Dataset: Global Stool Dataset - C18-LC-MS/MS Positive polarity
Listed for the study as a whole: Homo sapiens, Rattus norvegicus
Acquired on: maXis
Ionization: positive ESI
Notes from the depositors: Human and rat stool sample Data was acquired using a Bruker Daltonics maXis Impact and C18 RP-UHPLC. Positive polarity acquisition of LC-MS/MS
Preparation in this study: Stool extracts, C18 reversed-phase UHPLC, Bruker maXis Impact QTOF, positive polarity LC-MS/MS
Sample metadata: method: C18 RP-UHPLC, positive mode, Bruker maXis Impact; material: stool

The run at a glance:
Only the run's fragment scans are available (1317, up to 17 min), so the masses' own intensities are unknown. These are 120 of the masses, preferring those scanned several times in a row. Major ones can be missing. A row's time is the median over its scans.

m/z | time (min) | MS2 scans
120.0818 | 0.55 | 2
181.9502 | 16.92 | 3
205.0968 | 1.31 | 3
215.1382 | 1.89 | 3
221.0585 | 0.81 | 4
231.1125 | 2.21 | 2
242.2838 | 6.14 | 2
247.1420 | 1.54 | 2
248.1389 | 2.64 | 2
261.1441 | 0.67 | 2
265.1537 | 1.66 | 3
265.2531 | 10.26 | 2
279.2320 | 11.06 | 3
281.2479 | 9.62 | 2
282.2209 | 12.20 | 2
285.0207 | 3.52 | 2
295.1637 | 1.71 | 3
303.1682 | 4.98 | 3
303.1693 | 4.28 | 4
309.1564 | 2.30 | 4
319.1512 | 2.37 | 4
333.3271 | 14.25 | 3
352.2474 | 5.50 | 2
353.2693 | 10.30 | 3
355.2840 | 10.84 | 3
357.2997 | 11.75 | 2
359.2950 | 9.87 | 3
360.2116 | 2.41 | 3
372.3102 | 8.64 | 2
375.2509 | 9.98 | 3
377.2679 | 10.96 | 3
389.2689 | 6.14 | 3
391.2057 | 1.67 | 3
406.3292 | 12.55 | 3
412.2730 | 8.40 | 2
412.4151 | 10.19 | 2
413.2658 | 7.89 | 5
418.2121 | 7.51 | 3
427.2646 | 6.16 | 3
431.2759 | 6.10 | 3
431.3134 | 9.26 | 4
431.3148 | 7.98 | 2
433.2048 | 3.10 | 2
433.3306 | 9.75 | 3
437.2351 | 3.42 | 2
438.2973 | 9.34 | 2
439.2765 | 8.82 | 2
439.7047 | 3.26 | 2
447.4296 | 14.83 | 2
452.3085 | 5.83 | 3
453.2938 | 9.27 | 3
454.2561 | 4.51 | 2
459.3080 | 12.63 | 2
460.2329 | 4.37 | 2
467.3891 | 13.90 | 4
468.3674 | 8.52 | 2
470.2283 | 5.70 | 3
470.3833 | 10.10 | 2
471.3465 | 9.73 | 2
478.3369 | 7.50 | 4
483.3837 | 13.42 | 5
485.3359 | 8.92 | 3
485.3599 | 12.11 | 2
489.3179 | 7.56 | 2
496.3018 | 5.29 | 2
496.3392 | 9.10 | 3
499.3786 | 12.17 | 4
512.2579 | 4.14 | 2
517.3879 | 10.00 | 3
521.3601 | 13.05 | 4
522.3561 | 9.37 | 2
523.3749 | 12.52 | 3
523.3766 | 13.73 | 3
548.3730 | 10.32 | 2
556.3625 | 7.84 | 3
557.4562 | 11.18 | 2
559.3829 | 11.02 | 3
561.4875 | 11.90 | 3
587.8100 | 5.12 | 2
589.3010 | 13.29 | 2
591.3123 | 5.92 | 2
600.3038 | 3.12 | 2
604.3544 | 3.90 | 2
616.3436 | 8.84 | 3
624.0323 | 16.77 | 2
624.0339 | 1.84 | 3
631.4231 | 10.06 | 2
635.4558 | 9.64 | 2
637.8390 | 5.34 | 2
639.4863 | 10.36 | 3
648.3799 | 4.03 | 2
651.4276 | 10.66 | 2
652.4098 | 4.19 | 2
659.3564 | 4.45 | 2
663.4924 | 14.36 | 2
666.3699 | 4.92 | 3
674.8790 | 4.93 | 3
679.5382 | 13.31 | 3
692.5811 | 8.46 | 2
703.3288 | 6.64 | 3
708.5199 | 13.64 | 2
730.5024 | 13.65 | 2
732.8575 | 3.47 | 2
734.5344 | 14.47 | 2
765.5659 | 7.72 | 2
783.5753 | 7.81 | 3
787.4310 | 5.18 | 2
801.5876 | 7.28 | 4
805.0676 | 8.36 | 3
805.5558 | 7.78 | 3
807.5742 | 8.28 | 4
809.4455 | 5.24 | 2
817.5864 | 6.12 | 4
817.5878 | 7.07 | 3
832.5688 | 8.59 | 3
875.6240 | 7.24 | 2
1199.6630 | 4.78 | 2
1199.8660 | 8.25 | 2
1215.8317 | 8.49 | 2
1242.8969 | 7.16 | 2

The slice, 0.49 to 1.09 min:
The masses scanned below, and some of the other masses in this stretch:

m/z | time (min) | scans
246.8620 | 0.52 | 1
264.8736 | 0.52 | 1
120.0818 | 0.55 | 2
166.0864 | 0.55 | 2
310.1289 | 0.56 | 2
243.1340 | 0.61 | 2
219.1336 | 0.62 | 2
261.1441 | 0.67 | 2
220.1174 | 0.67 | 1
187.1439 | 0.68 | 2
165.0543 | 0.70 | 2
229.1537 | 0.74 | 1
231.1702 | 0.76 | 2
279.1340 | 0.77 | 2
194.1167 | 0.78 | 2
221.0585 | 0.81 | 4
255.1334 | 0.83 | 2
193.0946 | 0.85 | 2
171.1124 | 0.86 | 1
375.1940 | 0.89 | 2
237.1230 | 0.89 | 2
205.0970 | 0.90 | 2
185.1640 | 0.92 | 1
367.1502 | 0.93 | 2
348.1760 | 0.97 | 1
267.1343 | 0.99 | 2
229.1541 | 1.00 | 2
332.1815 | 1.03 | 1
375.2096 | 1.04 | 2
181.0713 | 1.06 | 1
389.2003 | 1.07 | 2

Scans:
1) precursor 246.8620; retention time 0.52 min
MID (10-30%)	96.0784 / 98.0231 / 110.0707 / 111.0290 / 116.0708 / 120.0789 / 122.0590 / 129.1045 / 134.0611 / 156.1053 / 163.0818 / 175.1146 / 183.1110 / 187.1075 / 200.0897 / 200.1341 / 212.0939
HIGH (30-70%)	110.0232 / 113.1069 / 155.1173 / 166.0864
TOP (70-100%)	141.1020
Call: Formula: undetermined. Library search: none.

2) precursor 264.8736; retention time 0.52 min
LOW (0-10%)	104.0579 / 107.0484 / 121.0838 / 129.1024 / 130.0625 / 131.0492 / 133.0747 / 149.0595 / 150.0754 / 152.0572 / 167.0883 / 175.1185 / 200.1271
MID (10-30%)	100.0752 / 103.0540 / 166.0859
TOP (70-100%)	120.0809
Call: Formula: undetermined. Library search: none.

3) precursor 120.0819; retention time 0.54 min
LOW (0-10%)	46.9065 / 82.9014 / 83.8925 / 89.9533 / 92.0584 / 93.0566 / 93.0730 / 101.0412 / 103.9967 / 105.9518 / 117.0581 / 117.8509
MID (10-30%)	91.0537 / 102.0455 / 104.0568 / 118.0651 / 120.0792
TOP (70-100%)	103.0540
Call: By mass alone: 118.0651 C8H8N+, 103.0540 C8H7+, 91.0537 C7H7+. Formula: undetermined. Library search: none.

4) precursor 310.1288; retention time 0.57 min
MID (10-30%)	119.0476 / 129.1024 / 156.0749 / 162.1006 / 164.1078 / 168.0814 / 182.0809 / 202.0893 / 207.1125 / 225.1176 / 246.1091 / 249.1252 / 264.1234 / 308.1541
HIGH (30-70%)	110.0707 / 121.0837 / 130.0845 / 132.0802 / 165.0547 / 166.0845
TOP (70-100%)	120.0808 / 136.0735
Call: Ion formula probably C15H20NO6+.

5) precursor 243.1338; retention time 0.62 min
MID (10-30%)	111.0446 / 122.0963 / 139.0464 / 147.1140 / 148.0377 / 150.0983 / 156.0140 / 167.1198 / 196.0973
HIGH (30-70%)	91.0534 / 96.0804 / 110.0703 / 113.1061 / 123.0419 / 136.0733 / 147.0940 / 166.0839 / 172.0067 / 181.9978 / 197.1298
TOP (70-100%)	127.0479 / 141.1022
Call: Ion formula probably C11H19N2O4+. Much of the strong signal is not assigned to this ion.

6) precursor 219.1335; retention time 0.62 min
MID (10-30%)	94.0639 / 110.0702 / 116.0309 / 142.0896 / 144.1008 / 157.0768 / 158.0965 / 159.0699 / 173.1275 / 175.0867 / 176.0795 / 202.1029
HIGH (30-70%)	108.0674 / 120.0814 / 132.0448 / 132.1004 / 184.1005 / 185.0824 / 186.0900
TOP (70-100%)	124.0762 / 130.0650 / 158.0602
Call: Ion formula probably C9H19N2O4+. Much of the strong signal is not assigned to this ion.

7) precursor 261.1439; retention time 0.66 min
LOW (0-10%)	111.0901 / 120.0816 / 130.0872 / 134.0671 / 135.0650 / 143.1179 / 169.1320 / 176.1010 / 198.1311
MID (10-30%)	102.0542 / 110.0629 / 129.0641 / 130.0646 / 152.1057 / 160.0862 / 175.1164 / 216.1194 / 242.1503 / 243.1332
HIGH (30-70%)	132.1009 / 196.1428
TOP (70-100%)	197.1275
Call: Ion formula probably C11H21N2O5+. (p = 0.86). Class: Carboxylic acids and derivatives.
Peak formulas, by exact mass:
  243.1332 C11H19N2O4+ loss of H2O
  197.1275 C10H17N2O2+ loss of CH2O2 + H2O
  152.1057 C9H14NO+
  143.1179 C7H15N2O+
  135.0650 C5H11O4+
  132.1009 C6H14NO2+
  130.0646 C9H8N+
  102.0542 C4H8NO2+

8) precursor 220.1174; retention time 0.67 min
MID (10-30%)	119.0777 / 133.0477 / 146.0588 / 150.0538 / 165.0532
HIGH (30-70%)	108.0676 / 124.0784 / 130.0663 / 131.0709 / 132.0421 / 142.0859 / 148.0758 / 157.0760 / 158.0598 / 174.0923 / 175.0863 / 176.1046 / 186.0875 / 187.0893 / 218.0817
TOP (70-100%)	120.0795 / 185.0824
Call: Ion formula probably C9H18NO5+.

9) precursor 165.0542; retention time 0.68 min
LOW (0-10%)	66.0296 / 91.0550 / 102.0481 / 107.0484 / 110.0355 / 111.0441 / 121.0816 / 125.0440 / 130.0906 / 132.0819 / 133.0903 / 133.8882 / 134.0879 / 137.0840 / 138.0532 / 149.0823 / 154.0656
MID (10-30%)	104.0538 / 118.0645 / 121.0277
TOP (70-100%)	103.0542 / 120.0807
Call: By mass alone: 111.0441 C6H7O2+, 103.0542 C8H7+. Formula: undetermined. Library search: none.

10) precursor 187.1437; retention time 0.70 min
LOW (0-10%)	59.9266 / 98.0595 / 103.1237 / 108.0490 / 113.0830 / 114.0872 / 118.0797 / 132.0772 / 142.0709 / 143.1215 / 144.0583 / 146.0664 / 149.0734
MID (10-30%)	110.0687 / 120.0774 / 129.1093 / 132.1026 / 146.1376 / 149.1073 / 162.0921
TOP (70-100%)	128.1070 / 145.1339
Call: Tentatively N-(5-acetamidopentyl)acetamide, CC(=O)NCCCCCNC(C)=O or a related isomer (C9H18N2O2, [M+H]+). (p = 0.56).
Peak formulas, by exact mass:
  145.1339 C7H17N2O+ loss of C2H2O
  128.1070 C7H14NO+ loss of C2H5NO
  103.1237 C5H15N2+ loss of C4H4O2
  98.0595 C5H8NO+ loss of C4H11NO
Possible structures for C9H18N2O2 [M+H]+ (probability):
  N-(5-acetamidopentyl)acetamide, CC(=O)NCCCCCNC(C)=O, p=21%
  none of these, p=79%

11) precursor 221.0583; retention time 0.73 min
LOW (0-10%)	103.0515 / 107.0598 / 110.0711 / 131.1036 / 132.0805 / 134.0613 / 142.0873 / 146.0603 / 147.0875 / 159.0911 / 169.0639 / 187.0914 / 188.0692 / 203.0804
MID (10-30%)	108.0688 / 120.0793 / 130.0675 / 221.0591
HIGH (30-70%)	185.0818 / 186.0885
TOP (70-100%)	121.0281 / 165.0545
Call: C10H10ClN4+; most likely C10H9ClN4 as [M+H]+. No structure assigned. This scan alone may not settle the call. (p = 0.76).
Peak formulas, by exact mass:
  221.0591 C10H10ClN4+ precursor
  186.0885 C10H10N4+•
  185.0818 C10H9N4+ loss of HCl
  132.0805 C9H10N+ loss of CClN3
  108.0688 C6H8N2+•
  107.0598 C6H7N2+

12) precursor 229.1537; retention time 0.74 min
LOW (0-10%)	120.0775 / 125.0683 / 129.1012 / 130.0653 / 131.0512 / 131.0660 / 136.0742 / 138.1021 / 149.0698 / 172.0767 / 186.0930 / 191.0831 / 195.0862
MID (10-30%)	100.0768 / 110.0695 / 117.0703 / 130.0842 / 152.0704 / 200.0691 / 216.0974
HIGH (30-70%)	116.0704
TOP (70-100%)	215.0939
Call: Ion formula probably C11H21N2O3+. This scan alone may not settle the call. Much of the strong signal is not assigned to this ion.

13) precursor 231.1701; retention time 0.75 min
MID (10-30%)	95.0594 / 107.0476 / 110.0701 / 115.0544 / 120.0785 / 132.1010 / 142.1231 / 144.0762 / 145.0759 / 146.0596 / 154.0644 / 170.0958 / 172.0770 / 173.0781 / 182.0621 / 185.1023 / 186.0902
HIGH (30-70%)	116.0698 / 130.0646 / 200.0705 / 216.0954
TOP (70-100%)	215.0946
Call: Ion formula probably C11H23N2O3+. This scan alone may not settle the call. Much of the strong signal is not assigned to this ion.

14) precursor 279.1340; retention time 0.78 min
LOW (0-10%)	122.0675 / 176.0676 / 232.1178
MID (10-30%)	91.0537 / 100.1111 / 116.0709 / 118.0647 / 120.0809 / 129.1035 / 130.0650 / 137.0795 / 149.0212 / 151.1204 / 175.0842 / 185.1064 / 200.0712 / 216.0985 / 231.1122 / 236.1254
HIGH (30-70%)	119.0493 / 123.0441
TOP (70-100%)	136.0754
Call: C14H19N2O4+; most likely C14H18N2O4 as [M+H]+. No structure assigned. (p = 0.75). Class: Carboxylic acids and derivatives. This scan alone may not settle the call.
Peak formulas, by exact mass:
  231.1122 C13H15N2O2+ loss of CH4O2
  200.0712 C12H10NO2+
  185.1064 C12H13N2+ loss of C2H6O4
  136.0754 C8H10NO+
  130.0650 C9H8N+
  123.0441 C7H7O2+
  120.0809 C8H10N+
  119.0493 C8H7O+
  118.0647 C8H8N+
  116.0709 C5H10NO2+
  100.1111 C6H14N+
  91.0537 C7H7+

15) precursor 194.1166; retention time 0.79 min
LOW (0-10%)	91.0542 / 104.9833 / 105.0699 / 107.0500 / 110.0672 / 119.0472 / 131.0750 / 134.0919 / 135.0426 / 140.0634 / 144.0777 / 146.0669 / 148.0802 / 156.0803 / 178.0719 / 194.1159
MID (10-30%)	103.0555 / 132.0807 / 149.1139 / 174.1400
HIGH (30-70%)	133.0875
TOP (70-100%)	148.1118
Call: C11H16NO2+; most likely C11H15NO2 as [M+H]+. No structure assigned. (p = 0.76).
Peak formulas, by exact mass:
  194.1159 C11H16NO2+ precursor
  148.1118 C10H14N+ loss of CH2O2
  132.0807 C9H10N+ loss of C2H6O2
  105.0699 C8H9+ loss of C3H7NO2
  91.0542 C7H7+
Possible structures for C11H15NO2 [M+H]+ (probability):
  N,N-Dimethyl-phenylalanine, CN(C)C(Cc1ccccc1)C(=O)O, p=23%
  none of these, p=77%

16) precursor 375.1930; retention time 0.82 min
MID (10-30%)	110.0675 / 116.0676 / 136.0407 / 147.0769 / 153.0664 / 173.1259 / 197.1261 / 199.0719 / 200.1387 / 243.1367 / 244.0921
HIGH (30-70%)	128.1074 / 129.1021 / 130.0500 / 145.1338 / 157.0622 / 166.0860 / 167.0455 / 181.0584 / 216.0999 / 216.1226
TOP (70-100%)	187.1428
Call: By mass alone: 145.1338 C7H17N2O+, 130.0500 C5H8NO3+, 129.1021 C6H13N2O+, 128.1074 C7H14NO+. Formula: undetermined. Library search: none.

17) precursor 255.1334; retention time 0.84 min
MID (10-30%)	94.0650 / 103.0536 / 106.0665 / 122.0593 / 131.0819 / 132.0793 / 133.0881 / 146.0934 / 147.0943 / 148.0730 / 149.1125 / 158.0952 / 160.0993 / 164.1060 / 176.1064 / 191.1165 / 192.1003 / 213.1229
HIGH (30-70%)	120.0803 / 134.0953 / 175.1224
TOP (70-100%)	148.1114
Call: Ion formula probably C12H19N2O4+. (p = 0.56).
Peak formulas, by exact mass:
  213.1229 C10H17N2O3+ loss of C2H2O
  191.1165 C11H15N2O+ loss of CH2O2 + H2O
  176.1064 C11H14NO+ loss of CH5NO3
  175.1224 C11H15N2+ loss of CH4O4
  164.1060 C10H14NO+ loss of C2H5NO3
  160.0993 C10H12N2+•
  158.0952 C11H12N+
  148.1114 C10H14N+
  134.0953 C9H12N+
  133.0881 C9H11N+•
  131.0819 C5H11N2O2+
  122.0593 C7H8NO+
  120.0803 C8H10N+
  103.0536 C8H7+
  94.0650 C6H8N+
Possible structures for C12H18N2O4 [M+H]+ (probability):
  pyrraline, NC(CCCCn1c(C=O)ccc1CO)C(=O)O, p=13%
  none of these, p=87%

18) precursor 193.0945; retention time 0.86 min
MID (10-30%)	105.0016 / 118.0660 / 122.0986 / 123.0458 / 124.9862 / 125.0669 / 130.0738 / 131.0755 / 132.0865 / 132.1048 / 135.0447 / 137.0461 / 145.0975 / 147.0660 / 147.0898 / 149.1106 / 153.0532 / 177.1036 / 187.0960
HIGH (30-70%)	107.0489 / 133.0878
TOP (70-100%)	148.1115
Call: Losses from the precursor: CH2O2 to 147.0898. Formula: undetermined. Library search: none.

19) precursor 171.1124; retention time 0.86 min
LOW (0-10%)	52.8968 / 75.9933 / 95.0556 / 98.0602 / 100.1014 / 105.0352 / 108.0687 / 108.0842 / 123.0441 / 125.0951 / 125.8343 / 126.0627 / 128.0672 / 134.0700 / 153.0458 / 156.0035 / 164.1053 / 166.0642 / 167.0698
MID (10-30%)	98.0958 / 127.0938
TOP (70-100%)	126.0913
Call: Ion formula probably C8H15N2O2+. Another ion of the same compound would help confirm this. (p = 0.63).
Peak formulas, by exact mass:
  126.0913 C7H12NO+ loss of CH3NO
  98.0958 C6H12N+ loss of C2H3NO2
  98.0602 C5H8NO+ loss of C3H7NO

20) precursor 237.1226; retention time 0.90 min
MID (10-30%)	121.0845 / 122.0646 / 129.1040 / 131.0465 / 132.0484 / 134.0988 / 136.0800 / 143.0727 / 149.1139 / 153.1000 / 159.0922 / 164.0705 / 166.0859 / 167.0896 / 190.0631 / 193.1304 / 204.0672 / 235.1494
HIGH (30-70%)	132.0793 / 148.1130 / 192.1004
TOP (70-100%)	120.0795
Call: Ion formula probably C12H17N2O3+.

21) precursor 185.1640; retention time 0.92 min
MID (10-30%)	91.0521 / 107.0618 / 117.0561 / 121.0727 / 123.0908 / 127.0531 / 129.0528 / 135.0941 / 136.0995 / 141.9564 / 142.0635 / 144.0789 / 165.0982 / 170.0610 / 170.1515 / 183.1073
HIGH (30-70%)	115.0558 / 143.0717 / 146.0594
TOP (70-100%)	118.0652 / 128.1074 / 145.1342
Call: By mass alone: 128.1074 C7H14NO+. Formula: undetermined. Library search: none.

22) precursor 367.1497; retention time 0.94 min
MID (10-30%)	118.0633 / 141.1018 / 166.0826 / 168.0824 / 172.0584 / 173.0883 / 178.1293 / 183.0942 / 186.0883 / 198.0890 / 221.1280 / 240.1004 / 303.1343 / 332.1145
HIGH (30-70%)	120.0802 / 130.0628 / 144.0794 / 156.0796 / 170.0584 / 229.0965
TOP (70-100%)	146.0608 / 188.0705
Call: Tentatively 1-beta-D-Glucopyranosyl-L-tryptophan, NC(Cc1cn(C2OC(CO)C(O)C(O)C2O)c2ccccc12)C(=O)O or a related isomer (C17H22N2O7, [M+H]+). (p = 0.56).
Peak formulas, by exact mass:
  303.1343 C16H19N2O4+ loss of CH2O2 + H2O
  240.1004 C15H14NO2+
  229.0965 C13H13N2O2+
  221.1280 C12H17N2O2+
  198.0890 C10H14O4+•
  188.0705 C11H10NO2+
  156.0796 C11H10N+
  144.0794 C10H10N+
  141.1018 C7H13N2O+
  120.0802 C8H10N+
Possible structures for C17H22N2O7 [M+H]+ (probability):
  1-beta-D-Glucopyranosyl-L-tryptophan, NC(Cc1cn(C2OC(CO)C(O)C(O)C2O)c2ccccc12)C(=O)O, p=47%
  none of these, p=53%

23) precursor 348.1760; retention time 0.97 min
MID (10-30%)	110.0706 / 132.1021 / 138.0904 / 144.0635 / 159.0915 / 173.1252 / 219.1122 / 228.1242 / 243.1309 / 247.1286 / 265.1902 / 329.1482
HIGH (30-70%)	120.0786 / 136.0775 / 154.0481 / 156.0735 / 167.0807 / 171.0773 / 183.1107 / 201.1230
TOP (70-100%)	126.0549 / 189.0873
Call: Ion formula probably C14H26N3O7+. (p = 0.54).
Peak formulas, by exact mass:
  247.1286 C10H19N2O5+
  219.1122 C12H15N2O2+
  201.1230 C9H17N2O3+
  189.0873 C7H13N2O4+
  167.0807 C8H11N2O2+
  159.0915 C10H11N2+
  138.0904 C8H12NO+
  132.1021 C6H14NO2+
  126.0549 C6H8NO2+
  110.0706 C5H8N3+
Possible structures for C14H25N3O7 [M+H]+ (probability):
  Ser-Glu-Leu, CC(C)CC(NC(=O)C(CCC(=O)O)NC(=O)C(N)CO)C(=O)O, p=6%
  CCC(C)C(NC(=O)C(N)CNC(CCC(=O)O)C(=O)O)C(=O)O (in silico), p=5%
  Ser-Glu-Ile, CCC(C)C(NC(=O)C(CCC(=O)O)NC(=O)C(N)CO)C(=O)O, p=4%
  Ile-Glu-Ser, CCC(C)C(N)C(=O)NC(CCC(=O)O)C(=O)NC(CO)C(=O)O, p=4%
  none of these, p=81%

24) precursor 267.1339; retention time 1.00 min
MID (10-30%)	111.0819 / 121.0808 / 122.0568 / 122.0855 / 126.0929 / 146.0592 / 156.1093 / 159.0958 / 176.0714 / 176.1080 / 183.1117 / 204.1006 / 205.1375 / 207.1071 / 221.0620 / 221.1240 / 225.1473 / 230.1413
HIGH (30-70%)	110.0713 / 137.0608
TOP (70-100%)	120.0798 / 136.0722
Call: Ion formula probably C13H19N2O4+.

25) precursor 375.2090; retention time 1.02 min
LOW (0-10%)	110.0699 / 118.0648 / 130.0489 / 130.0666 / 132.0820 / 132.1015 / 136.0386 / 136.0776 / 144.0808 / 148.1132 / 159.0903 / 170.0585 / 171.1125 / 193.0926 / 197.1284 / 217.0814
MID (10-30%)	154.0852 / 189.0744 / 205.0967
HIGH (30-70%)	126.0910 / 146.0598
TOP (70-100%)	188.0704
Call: By mass alone: 144.0808 C10H10N+, 130.0489 C5H8NO3+. Formula: undetermined. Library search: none.

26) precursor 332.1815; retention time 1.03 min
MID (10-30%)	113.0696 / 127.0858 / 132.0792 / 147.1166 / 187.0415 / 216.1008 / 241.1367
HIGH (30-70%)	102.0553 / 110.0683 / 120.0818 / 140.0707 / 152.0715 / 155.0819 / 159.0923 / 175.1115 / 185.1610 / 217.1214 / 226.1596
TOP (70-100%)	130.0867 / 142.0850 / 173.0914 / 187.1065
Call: C14H26N3O6+; most likely C14H25N3O6 as [M+H]+. No structure assigned. This scan alone may not settle the call. (p = 0.91).
Peak formulas, by exact mass:
  217.1214 C12H15N3O+•
  216.1008 C13H14NO2+
  187.1065 C8H15N2O3+
  175.1115 C12H15O+
  173.0914 C7H13N2O3+
  155.0819 C7H11N2O2+
  147.1166 C11H15+
  142.0850 C7H12NO2+
  140.0707 C7H10NO2+
  130.0867 C6H12NO2+
  127.0858 C6H11N2O+
  102.0553 C4H8NO2+
Possible structures for C14H25N3O6 [M+H]+ (probability):
  Glu-Ala-Ile, CCC(C)C(NC(=O)C(C)NC(=O)C(N)CCC(=O)O)C(=O)O, p=7%
  Glu-Ala-Leu, CC(C)CC(NC(=O)C(C)NC(=O)C(N)CCC(=O)O)C(=O)O, p=3%
  none of these, p=90%

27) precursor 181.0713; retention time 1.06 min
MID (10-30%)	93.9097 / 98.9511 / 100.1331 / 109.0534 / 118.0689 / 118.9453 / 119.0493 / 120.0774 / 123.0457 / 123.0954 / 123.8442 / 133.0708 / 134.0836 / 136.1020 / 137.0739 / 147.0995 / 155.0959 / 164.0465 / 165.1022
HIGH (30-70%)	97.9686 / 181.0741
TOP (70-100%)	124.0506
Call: Ion formula C7H9N4O2+; adduct and structure open. This scan alone may not settle the call. Much of the strong signal is not assigned to this ion.

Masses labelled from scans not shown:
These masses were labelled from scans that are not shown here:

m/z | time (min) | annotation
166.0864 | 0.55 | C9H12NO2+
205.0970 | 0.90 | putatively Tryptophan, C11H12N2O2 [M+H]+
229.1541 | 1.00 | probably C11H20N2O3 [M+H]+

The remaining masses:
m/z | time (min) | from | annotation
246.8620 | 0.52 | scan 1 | unassigned
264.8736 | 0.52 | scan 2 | unassigned
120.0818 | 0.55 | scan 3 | unassigned
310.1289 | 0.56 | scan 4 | tentatively C15H20NO6+
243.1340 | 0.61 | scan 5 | tentatively C11H19N2O4+ (the spectrum may be mixed)
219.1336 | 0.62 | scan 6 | tentatively C9H19N2O4+ (the spectrum may be mixed)
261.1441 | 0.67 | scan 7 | tentatively C11H21N2O5+
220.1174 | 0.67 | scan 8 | tentatively C9H18NO5+
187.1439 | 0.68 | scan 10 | tentatively N-(5-acetamidopentyl)acetamide or an isomer, C9H18N2O2 [M+H]+
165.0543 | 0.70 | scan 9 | unassigned
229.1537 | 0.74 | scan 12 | tentatively C11H21N2O3+ (the spectrum may be mixed)
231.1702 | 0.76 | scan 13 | tentatively C11H23N2O3+ (the spectrum may be mixed)
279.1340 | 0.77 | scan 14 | probably C14H18N2O4 [M+H]+
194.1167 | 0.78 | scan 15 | probably C11H15NO2 [M+H]+
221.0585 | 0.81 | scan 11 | probably C10H9ClN4 [M+H]+
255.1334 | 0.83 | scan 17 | tentatively C12H19N2O4+
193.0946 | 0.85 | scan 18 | unassigned
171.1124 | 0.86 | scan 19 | tentatively C8H15N2O2+
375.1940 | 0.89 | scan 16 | unassigned
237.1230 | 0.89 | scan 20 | tentatively C12H17N2O3+
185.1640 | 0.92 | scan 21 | unassigned
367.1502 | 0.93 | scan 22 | tentatively 1-beta-D-Glucopyranosyl-L-tryptophan or an isomer, C17H22N2O7 [M+H]+
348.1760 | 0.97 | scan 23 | tentatively C14H26N3O7+
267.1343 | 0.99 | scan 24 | tentatively C13H19N2O4+
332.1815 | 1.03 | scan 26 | probably C14H25N3O6 [M+H]+
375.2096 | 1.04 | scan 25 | unassigned
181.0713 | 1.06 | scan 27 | probably C7H9N4O2+ (the spectrum may be mixed)
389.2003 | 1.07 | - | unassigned